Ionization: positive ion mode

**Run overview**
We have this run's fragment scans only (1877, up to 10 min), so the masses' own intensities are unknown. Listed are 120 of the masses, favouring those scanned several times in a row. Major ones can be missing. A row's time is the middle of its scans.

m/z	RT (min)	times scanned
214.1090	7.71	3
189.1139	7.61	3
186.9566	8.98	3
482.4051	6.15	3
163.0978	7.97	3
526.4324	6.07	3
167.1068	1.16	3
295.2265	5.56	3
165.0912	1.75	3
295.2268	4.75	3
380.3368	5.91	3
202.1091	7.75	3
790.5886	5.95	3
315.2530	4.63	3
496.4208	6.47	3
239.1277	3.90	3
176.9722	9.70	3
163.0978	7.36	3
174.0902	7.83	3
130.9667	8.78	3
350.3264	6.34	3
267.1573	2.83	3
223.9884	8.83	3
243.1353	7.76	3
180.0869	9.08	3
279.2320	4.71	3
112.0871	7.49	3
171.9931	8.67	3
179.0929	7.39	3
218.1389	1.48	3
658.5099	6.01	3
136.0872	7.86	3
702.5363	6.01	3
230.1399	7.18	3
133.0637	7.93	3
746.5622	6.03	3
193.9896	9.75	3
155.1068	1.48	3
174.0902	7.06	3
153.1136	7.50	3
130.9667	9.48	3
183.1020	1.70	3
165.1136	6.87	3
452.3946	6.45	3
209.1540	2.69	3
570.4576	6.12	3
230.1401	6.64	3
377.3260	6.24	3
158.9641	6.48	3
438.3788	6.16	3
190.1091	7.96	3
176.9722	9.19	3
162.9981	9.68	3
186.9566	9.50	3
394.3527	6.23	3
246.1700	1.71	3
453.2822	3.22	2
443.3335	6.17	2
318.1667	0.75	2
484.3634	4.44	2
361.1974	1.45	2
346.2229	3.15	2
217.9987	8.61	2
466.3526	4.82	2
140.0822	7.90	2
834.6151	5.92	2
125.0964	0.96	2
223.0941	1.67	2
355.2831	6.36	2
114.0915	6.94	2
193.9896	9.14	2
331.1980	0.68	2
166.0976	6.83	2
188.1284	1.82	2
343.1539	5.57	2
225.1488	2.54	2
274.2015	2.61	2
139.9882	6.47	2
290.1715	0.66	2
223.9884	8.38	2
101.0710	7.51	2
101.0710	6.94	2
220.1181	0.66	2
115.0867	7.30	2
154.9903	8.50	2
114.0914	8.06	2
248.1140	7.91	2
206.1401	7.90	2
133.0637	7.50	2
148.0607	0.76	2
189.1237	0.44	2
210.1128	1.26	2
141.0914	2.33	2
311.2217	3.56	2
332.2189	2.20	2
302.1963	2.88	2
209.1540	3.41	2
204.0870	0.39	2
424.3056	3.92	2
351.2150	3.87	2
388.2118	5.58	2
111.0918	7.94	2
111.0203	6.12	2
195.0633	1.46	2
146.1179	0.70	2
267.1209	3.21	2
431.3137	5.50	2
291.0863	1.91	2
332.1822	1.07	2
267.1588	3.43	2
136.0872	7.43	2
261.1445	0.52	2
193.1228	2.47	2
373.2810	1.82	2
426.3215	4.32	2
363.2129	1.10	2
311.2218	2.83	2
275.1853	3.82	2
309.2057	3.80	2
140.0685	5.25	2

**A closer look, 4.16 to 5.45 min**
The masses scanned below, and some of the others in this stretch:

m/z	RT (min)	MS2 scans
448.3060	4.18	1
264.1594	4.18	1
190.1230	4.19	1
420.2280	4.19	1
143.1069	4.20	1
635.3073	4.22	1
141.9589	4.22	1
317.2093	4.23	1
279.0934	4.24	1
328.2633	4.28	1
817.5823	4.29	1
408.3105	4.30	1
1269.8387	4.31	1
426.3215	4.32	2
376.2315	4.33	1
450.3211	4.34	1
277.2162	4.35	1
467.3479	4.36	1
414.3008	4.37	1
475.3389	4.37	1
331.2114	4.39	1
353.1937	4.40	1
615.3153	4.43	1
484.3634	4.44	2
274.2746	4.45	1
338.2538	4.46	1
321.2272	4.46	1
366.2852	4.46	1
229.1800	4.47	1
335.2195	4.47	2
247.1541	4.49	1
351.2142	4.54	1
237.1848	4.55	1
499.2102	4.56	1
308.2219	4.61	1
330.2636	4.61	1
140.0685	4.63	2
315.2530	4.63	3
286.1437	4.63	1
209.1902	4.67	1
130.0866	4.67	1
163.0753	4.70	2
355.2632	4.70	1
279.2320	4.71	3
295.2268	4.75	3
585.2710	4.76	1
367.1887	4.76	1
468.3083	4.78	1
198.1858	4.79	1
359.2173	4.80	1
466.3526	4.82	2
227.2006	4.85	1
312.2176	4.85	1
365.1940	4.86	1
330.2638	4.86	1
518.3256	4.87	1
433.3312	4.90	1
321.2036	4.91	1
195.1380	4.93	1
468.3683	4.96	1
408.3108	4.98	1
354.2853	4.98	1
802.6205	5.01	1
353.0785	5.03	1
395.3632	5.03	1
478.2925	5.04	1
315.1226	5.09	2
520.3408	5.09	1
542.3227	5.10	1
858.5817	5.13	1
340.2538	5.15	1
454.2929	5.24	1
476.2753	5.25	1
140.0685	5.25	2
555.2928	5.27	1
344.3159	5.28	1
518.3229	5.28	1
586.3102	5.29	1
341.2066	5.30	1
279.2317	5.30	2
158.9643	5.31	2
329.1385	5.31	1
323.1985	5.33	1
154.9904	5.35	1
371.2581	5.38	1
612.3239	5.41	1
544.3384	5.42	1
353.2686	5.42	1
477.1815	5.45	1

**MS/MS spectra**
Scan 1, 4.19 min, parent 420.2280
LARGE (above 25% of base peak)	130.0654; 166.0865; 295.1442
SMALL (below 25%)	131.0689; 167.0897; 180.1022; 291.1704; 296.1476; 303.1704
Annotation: Ion formula probably C25H30N3O3+.

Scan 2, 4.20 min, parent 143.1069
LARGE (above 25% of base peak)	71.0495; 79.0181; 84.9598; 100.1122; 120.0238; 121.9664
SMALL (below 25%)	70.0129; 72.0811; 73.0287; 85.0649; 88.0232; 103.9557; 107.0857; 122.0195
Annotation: Peaks explained: 107.0857 C8H11+, 85.0649 C5H9O+, 71.0495 C4H7O+. Ion formula probably C8H15O2+. Much of the strong signal is not assigned to this ion.

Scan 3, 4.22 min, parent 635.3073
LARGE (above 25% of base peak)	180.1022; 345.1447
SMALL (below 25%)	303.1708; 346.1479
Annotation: Assigned ions: 345.1447 C18H21N2O5+, 303.1708 C17H23N2O3+, 180.1022 C10H14NO2+. Likely formula C34H42N4O8 ([M+H]+, ion C34H43N4O8+).

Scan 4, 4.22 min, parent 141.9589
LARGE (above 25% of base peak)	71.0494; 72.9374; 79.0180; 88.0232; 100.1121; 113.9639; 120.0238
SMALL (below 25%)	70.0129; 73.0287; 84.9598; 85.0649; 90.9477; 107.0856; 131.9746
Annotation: Likely iron adduct ion: FeC3H4NO2+.

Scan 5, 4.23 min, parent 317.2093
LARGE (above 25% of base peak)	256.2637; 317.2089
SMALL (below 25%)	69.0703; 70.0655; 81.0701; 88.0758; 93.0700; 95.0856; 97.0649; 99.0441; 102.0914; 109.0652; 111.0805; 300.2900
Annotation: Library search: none. No confident formula. By mass alone: 102.0914 C5H12NO+, 97.0649 C6H9O+, 93.0700 C7H9+, 88.0758 C4H10NO+, 70.0655 C4H8N+.

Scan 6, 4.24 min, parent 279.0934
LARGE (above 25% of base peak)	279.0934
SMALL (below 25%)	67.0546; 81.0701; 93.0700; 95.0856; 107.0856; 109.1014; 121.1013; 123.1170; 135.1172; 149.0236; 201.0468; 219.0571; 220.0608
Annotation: The ion is C18H16OP+.

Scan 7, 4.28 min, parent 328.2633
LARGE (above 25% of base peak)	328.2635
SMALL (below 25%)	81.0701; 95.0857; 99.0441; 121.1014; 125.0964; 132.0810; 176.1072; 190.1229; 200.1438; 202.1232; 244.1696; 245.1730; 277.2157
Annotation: Assigned product ions: 244.1696 C16H22NO+, 200.1438 C14H18N+, 190.1229 C12H16NO+, 176.1072 C11H14NO+, 132.0810 C9H10N+, 95.0857 C7H11+. Ion formula probably C22H34NO+.
Structure candidates for C22H33NO [M+H]+, most likely first:
  CC(=NO)C1=CCC2C3CC=C4CC(C)CCC4(C)C3CCC12C (0.05)
  CCNC(=O)C=C(C)C=CC=C(C)C=CC1=C(C)CCCC1(C)C (0.04)
  CC(C(N)=O)C1CCC2C3CCC4=CC=CCC4(C)C3CCC12C (0.04)
  none of these (0.87)

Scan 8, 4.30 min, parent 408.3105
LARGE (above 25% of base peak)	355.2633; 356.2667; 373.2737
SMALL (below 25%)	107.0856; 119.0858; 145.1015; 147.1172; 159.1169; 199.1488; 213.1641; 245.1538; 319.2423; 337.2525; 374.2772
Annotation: [M+NH4]+ of C24H38O4; a weak lead is 7alpha-hydroxy-3-oxo-5beta-cholan-24-oate, CC(CCC(=O)O)C1CCC2C3C(O)CC4CC(=O)CCC4(C)C3CCC12C or something close to it.

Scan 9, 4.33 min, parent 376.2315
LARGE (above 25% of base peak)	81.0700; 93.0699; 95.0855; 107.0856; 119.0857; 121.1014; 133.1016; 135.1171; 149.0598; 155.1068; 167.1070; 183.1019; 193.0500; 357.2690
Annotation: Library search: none. No confident formula. By mass alone: 133.1016 C10H13+, 121.1014 C9H13+, 119.0857 C9H11+, 95.0855 C7H11+, 81.0700 C6H9+.

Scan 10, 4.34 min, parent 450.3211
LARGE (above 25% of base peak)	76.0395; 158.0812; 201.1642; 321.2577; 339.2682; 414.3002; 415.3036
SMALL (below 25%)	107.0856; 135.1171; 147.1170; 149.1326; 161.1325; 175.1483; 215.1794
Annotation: Losses: H4O2 (two waters) to 414.3002. [M+H]+, C26H43NO5, CC12CCC3C(C(O)CC4CC(O)CCC43C)C1CCC2C(C)CCC(=O)NCC(=O)O, Glycoursodeoxycholic acid [level 2] A positional isomer or stereoisomer could give the same spectrum.

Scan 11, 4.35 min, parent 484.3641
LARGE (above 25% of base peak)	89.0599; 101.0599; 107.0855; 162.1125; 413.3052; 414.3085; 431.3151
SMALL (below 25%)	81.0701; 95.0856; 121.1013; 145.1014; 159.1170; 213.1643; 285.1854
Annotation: Peaks explained: 431.3151 C27H43O4+, 413.3052 C27H41O3+, 162.1125 C7H16NO3+, 101.0599 C5H9O2+. Ion formula probably C27H50NO6+. Class: Steroids and steroid derivatives.

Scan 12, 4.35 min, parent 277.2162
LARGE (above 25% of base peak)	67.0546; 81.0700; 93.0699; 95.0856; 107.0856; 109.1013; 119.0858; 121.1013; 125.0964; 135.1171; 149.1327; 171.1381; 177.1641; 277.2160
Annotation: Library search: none. No confident formula. By mass alone: 171.1381 C10H19O2+, 121.1013 C9H13+, 107.0856 C8H11+, 93.0699 C7H9+, 81.0700 C6H9+.

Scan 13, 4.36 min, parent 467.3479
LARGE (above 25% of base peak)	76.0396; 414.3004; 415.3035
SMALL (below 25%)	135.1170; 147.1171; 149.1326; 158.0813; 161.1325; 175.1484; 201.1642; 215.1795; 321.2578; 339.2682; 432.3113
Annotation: Comes out with scan 10, and the two masses fit one molecule, C26H43NO5, as [M+H]+ there and [M+NH4]+ here. [M+NH4]+ of C26H43NO5; probably Glycoursodeoxycholic acid, CC(CCC(=O)NCC(=O)O)C1CCC2C3C(O)CC4CC(O)CCC4(C)C3CCC12C or a near isomer.

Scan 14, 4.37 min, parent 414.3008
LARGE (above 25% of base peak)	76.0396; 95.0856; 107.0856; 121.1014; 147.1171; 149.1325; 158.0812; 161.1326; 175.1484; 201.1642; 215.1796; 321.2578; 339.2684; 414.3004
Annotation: Appears at about the same time as scan 10, and the two masses fit one molecule, C26H43NO5, as [M+H]+ there and [M+H-2H2O]+ here. That would make the ion C26H40NO3+.

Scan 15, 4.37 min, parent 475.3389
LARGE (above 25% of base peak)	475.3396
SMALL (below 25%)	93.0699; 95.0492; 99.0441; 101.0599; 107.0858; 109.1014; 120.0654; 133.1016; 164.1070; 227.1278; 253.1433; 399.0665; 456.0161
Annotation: Ion formula probably C27H48NaO5+. A better scan would help confirm this.

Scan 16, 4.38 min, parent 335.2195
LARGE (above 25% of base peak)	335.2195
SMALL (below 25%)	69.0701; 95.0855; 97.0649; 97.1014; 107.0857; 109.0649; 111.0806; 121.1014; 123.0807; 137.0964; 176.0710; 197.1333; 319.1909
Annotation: Ion formula probably C18H32NaO4+. A better scan would help confirm this.
Structure candidates for C18H32O4 [M+Na]+, most likely first:
  CCCCCC1OC1CC1OC1CCCCCCCC(=O)O (0.12)
  none of these (0.88)

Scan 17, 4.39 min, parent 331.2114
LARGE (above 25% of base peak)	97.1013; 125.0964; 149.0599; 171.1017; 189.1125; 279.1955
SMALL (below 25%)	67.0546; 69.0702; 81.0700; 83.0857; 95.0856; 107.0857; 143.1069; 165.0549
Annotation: Likely formula C17H30O6 ([M+H]+, ion C17H31O6+).

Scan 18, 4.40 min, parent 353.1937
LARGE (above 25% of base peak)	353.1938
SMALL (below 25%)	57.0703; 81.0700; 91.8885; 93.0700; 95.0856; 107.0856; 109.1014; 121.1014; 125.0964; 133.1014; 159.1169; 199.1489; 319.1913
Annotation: Appears at about the same time as scan 17, and the two masses fit one molecule, C17H30O6, as [M+H]+ there and [M+Na]+ here. The ion is then C17H30NaO6+.

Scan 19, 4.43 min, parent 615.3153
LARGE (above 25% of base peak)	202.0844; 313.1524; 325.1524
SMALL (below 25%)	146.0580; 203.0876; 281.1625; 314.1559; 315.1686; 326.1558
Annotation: Likely Urobilinogen, CCC1=C(C)C(Cc2[nH]c(Cc3[nH]c(CC4NC(=O)C(C)=C4CC)c(C)c3CCC(=O)O)c(CCC(=O)O)c2C)NC1=O (C33H44N4O6, [M+Na]+). Class: Tetrapyrroles and derivatives.
Structure candidates for C33H44N4O6 [M+Na]+, most likely first:
  Urobilinogen, CCC1=C(C)C(Cc2[nH]c(Cc3[nH]c(CC4NC(=O)C(C)=C4CC)c(C)c3CCC(=O)O)c(CCC(=O)O)c2C)NC1=O (0.73)
  CCC1=C(C)C(Cc2[nH]c(Cc3[nH]c(CC4NC(=O)C(CC)=C4C)c(C)c3CCC(=O)O)c(CCC(=O)O)c2C)NC1=O (0.08)
  none of these (0.19)

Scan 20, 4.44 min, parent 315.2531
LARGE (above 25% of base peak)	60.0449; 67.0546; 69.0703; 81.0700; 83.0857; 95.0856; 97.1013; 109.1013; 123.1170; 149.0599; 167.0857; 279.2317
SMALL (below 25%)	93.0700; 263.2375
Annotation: Fragment formulas: 279.2317 C18H31O2+, 109.1013 C8H13+, 95.0856 C7H11+, 83.0857 C6H11+, 81.0700 C6H9+, 67.0546 C5H7+. The ion is C18H35O4+.

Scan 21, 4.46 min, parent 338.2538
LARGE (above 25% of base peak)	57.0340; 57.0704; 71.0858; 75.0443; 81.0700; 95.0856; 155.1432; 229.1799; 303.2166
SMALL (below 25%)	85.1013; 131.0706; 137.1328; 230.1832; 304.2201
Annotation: Fragment formulas: 303.2166 C16H31O5+, 229.1799 C13H25O3+, 155.1432 C10H19O+, 95.0856 C7H11+, 75.0443 C3H7O2+, 71.0858 C5H11+. Tentatively [3-(2,3-dihydroxypropoxy)-2-hydroxypropyl] decanoate, CCCCCCCCCC(=O)OCC(O)COCC(O)CO (C16H32O6, [M+NH4]+). Class: Glycerolipids.
Structure candidates for C16H32O6 [M+NH4]+, most likely first:
  [3-(2,3-dihydroxypropoxy)-2-hydroxypropyl] decanoate, CCCCCCCCCC(=O)OCC(O)COCC(O)CO (0.51)
  [2-(2,3-dihydroxypropoxy)-3-hydroxypropyl] decanoate, CCCCCCCCCC(=O)OCC(CO)OCC(O)CO (0.04)
  none of these (0.45)

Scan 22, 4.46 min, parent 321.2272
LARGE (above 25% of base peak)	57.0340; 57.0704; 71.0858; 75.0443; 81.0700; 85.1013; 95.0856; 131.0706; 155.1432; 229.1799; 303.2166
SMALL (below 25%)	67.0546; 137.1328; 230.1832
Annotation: Appears at about the same time as scan 21, and the two masses fit one molecule, C16H32O6, as [M+NH4]+ there and [M+H]+ here. The ion is then C16H33O6+.
Structure candidates for C16H32O6 [M+H]+, most likely first:
  [3-(2,3-dihydroxypropoxy)-2-hydroxypropyl] decanoate, CCCCCCCCCC(=O)OCC(O)COCC(O)CO (0.51)
  [2-(2,3-dihydroxypropoxy)-3-hydroxypropyl] decanoate, CCCCCCCCCC(=O)OCC(CO)OCC(O)CO (0.06)
  none of these (0.43)

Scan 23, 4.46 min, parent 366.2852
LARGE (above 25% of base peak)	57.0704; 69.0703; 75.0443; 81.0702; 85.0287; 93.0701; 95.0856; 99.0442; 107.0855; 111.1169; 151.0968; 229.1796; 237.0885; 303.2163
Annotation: Ion formula probably C18H40NO6+.
Structure candidates for C18H36O6 [M+NH4]+, most likely first:
  Lauryl glucoside, CCCCCCCCCCCCOC1OC(CO)C(O)C(O)C1O (0.25)
  9,10,12,13-Tetrahydroxyoctadecanoic acid, CCCCCC(O)C(O)CC(O)C(O)CCCCCCCC(=O)O (0.05)
  none of these (0.70)

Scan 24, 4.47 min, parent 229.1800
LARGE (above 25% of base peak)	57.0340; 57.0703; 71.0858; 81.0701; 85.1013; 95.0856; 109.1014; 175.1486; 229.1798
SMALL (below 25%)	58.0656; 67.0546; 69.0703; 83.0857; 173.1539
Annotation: Assigned product ions: 95.0856 C7H11+, 85.1013 C6H13+, 81.0701 C6H9+, 71.0858 C5H11+, 57.0703 C4H9+, 57.0340 C3H5O+. The ion is C13H25O3+.

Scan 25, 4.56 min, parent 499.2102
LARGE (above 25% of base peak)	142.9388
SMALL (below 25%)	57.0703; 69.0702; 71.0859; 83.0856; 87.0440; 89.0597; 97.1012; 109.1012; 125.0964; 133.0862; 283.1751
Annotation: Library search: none. No confident formula. By mass alone: 133.0862 C6H13O3+, 125.0964 C8H13O+, 89.0597 C4H9O2+, 83.0856 C6H11+, 69.0702 C5H9+. Often a marker: 89.0597 (polyethylene glycol unit); isomers are possible.

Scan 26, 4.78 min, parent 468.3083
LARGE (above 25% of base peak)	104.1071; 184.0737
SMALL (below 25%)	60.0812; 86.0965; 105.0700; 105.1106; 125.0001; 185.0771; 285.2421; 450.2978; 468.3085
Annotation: Level 3: LPC 14:0 | C22H46NO7P | [M+H]+.

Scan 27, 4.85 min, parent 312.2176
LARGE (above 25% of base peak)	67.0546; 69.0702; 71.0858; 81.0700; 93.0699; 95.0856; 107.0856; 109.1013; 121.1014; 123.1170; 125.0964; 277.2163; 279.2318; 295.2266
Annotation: Ion formula probably C17H30NO4+.

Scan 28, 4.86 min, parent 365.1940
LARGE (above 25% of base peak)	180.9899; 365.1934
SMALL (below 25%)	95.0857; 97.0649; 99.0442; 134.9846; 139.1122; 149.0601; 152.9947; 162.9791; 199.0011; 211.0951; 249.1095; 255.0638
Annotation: Ion formula probably C18H30NaO6+. The call may need more than this one scan.

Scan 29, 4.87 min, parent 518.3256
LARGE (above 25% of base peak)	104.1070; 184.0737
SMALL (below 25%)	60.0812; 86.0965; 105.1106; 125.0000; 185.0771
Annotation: Fragments are those of a lysophosphatidylcholine. Mass fits LPC 18:3, C26H48NO7P, as [M+H]+. Double-bond position and branching are not determined.

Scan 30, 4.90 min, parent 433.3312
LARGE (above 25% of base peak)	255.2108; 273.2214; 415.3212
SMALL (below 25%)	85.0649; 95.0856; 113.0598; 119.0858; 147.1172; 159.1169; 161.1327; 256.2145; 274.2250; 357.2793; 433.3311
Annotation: Fragment formulas: 415.3212 C27H43O3+, 273.2214 C19H29O+, 255.2108 C19H27+. [M+H]+ of C27H44O4; a weak lead is Barbourgenin, CC1C2C(CC3C4CCC5CC(O)CCC5(C)C4CCC32C)OC12CCC(CO)CO2 or something close to it.

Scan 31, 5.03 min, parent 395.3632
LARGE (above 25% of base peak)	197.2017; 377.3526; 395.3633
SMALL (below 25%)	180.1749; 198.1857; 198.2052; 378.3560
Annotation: Fragment formulas: 377.3526 C24H45N2O+, 198.1857 C12H24NO+, 197.2017 C12H25N2+, 180.1749 C12H22N+. Ion formula probably C24H47N2O2+.

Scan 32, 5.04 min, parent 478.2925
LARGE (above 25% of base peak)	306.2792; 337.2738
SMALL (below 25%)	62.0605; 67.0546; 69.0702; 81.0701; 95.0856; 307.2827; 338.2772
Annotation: Fragment formulas: 337.2738 C21H37O3+, 306.2792 C20H36NO+, 81.0701 C6H9+, 62.0605 C2H8NO+. [M+H]+ of LPE 18:2, C23H44NO7P (rule-based lipid annotation). Double-bond position and branching are not determined.

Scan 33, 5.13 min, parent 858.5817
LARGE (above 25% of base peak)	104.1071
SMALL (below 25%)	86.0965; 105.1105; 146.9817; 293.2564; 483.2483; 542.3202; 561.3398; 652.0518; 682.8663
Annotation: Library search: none. No confident formula. By mass alone: 104.1071 C5H14NO+, 86.0965 C5H12N+. Often a marker: 104.1071 (choline), 86.0965 (leucine or isoleucine immonium); isomers are possible.

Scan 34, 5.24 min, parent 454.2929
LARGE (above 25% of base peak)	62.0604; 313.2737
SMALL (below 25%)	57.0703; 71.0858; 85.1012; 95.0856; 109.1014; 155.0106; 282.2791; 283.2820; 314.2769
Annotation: Fragments are those of a lysophosphatidylethanolamine. Mass fits LPE 16:0, C21H44NO7P, as [M+H]+. Branching and the place of the chain on the backbone are not determined.

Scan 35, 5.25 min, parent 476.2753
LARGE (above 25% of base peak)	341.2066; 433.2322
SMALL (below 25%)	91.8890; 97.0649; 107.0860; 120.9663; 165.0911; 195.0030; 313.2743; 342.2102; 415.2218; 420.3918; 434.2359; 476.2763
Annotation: Elutes with scan 34, and together they fit one molecule, C21H44NO7P, as [M+H]+ there and [M+Na]+ here. That would make the ion C21H44NNaO7P+.

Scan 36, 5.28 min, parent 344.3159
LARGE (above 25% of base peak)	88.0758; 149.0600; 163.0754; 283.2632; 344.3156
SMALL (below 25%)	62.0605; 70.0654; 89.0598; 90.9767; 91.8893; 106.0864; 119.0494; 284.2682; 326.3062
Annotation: Assigned product ions: 283.2632 C18H35O2+, 88.0758 C4H10NO+. Likely formula C20H41NO3 ([M+H]+, ion C20H42NO3+).
Structure candidates for C20H41NO3 [M+H]+, most likely first:
  N,N-bis(2-hydroxyethyl)hexadecanamide, CCCCCCCCCCCCCCCC(=O)N(CCO)CCO (0.49)
  2-(2-hydroxyethylamino)ethyl hexadecanoate, CCCCCCCCCCCCCCCC(=O)OCCNCCO (in silico) (0.04)
  none of these (0.47)

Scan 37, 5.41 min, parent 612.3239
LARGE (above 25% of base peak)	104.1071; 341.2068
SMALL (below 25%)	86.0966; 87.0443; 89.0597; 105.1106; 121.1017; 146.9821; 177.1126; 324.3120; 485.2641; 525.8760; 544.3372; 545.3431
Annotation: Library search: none. No confident formula. By mass alone: 104.1071 C5H14NO+, 89.0597 C4H9O2+, 87.0443 C4H7O2+, 86.0966 C5H12N+. Often a marker: 104.1071 (choline); isomers are possible.

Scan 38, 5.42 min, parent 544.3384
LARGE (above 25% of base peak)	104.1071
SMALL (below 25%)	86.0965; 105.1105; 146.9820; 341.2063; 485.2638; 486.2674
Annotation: C26H52NO7P, seen as [M+Na]+: LPC 18:1. Double-bond position and branching are not determined.

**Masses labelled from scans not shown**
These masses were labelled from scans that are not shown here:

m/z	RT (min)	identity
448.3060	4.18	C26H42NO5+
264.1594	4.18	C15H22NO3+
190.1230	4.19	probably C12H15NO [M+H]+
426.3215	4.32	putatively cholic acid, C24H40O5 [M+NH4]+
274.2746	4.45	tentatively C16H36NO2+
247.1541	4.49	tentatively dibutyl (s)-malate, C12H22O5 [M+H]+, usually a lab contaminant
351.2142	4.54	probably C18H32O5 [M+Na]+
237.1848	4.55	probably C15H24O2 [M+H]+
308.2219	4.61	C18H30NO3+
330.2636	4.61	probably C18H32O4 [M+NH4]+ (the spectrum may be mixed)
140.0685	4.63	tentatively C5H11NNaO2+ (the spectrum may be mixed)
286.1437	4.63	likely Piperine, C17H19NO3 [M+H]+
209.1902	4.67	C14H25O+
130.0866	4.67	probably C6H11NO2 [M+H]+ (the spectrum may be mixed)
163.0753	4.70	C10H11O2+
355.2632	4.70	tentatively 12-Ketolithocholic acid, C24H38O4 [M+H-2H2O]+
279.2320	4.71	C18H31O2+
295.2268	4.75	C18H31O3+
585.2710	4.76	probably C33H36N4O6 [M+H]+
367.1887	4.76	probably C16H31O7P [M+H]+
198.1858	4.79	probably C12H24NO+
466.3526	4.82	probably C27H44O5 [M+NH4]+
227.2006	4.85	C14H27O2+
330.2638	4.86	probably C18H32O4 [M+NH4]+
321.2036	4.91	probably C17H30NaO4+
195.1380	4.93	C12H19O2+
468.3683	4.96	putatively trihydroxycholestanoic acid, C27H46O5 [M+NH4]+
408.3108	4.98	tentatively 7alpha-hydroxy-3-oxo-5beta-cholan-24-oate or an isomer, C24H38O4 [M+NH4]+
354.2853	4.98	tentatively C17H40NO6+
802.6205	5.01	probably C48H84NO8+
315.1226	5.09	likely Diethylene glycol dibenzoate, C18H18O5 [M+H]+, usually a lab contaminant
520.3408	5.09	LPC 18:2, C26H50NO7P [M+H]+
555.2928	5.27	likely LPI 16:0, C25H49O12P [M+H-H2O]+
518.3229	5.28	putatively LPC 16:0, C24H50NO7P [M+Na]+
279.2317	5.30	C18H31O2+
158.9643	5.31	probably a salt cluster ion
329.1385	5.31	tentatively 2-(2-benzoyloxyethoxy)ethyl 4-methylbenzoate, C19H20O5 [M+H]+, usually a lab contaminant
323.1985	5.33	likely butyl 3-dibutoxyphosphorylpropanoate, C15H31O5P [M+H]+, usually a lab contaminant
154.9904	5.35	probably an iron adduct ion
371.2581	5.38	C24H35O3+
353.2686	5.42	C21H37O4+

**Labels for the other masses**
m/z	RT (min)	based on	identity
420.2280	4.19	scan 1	tentatively C25H30N3O3+
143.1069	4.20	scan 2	tentatively C8H15O2+ (the spectrum may be mixed)
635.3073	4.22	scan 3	probably C34H42N4O8 [M+H]+
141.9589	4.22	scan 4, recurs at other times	probably an iron adduct ion (perhaps background, or a peak's tail)
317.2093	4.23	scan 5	no label
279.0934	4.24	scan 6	probably C18H16OP+
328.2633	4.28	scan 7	tentatively C22H34NO+
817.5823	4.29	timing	probably [2M+H]+ of the molecule that gives 426.3215 (putatively cholic acid)
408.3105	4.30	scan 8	tentatively 7alpha-hydroxy-3-oxo-5beta-cholan-24-oate or an isomer, C24H38O4 [M+NH4]+
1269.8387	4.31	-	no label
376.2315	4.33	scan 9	no label
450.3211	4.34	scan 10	putatively Glycoursodeoxycholic acid, C26H43NO5 [M+H]+
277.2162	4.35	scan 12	no label
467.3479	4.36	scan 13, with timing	probably [M+NH4]+ of the molecule that gives 450.3211 (putatively Glycoursodeoxycholic acid)
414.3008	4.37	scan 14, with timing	probably [M+H-2H2O]+ of the molecule that gives 450.3211 (putatively Glycoursodeoxycholic acid)
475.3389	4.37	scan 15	tentatively C27H48NaO5+
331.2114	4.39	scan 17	probably C17H30O6 [M+H]+
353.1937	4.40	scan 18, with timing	probably [M+Na]+ of the molecule that gives 331.2114 (C17H30O6)
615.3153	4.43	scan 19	likely Urobilinogen, C33H44N4O6 [M+Na]+
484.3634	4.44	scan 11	tentatively C27H50NO6+
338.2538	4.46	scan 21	tentatively [3-(2,3-dihydroxypropoxy)-2-hydroxypropyl] decanoate, C16H32O6 [M+NH4]+
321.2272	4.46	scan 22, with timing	probably [M+H]+ of the molecule that gives 338.2538 (C16H32O6)
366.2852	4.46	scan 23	tentatively C18H40NO6+
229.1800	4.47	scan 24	C13H25O3+
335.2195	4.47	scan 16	tentatively C18H32NaO4+
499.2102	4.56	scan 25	no label
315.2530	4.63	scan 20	C18H35O4+
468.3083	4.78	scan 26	LPC 14:0, C22H46NO7P [M+H]+
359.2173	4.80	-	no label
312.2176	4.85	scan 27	tentatively C17H30NO4+
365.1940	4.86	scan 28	tentatively C18H30NaO6+
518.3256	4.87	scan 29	LPC 18:3, C26H48NO7P [M+H]+
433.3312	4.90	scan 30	tentatively Barbourgenin or an isomer, C27H44O4 [M+H]+
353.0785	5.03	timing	probably [M+K]+ of the molecule that gives 315.1226 (likely Diethylene glycol dibenzoate), usually a lab contaminant
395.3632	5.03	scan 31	tentatively C24H47N2O2+
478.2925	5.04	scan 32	LPE 18:2, C23H44NO7P [M+H]+
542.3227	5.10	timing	probably [M+Na]+ of the molecule that gives 520.3408 (LPC 18:2)
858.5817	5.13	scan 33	no label
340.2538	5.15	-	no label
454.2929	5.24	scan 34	LPE 16:0, C21H44NO7P [M+H]+
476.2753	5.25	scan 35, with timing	probably [M+Na]+ of the molecule that gives 454.2929 (LPE 16:0)
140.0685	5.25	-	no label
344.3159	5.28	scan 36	probably C20H41NO3 [M+H]+
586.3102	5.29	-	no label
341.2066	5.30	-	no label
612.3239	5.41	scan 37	no label
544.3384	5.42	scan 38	putatively LPC 18:1, C26H52NO7P [M+Na]+
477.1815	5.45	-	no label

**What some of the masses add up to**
- At 4.32 min, 2 masses probably come from one molecule, putatively cholic acid (C24H40O5): 426.3215 [M+NH4]+ and 817.5823 [2M+H]+.
- At 4.34 min, 3 masses probably come from one molecule, putatively Glycoursodeoxycholic acid (C26H43NO5): 450.3211 [M+H]+, 467.3479 [M+NH4]+ and 414.3008 [M+H-2H2O]+.
- At 4.39 min, 2 masses probably come from one molecule, C17H30O6: 331.2114 [M+H]+ and 353.1937 [M+Na]+.
- At 4.46 min, 2 masses probably come from one molecule, tentatively [3-(2,3-dihydroxypropoxy)-2-hydroxypropyl] decanoate (C16H32O6): 338.2538 [M+NH4]+ and 321.2272 [M+H]+.
- At 5.09 min, 2 masses probably come from one molecule, likely Diethylene glycol dibenzoate (C18H18O5), usually a lab contaminant: 315.1226 [M+H]+ and 353.0785 [M+K]+.
- At 5.09 min, 2 masses probably come from one molecule, LPC 18:2 (C26H50NO7P): 520.3408 [M+H]+ and 542.3227 [M+Na]+.
- At 5.24 min, 2 masses probably come from one molecule, LPE 16:0 (C21H44NO7P): 454.2929 [M+H]+ and 476.2753 [M+Na]+.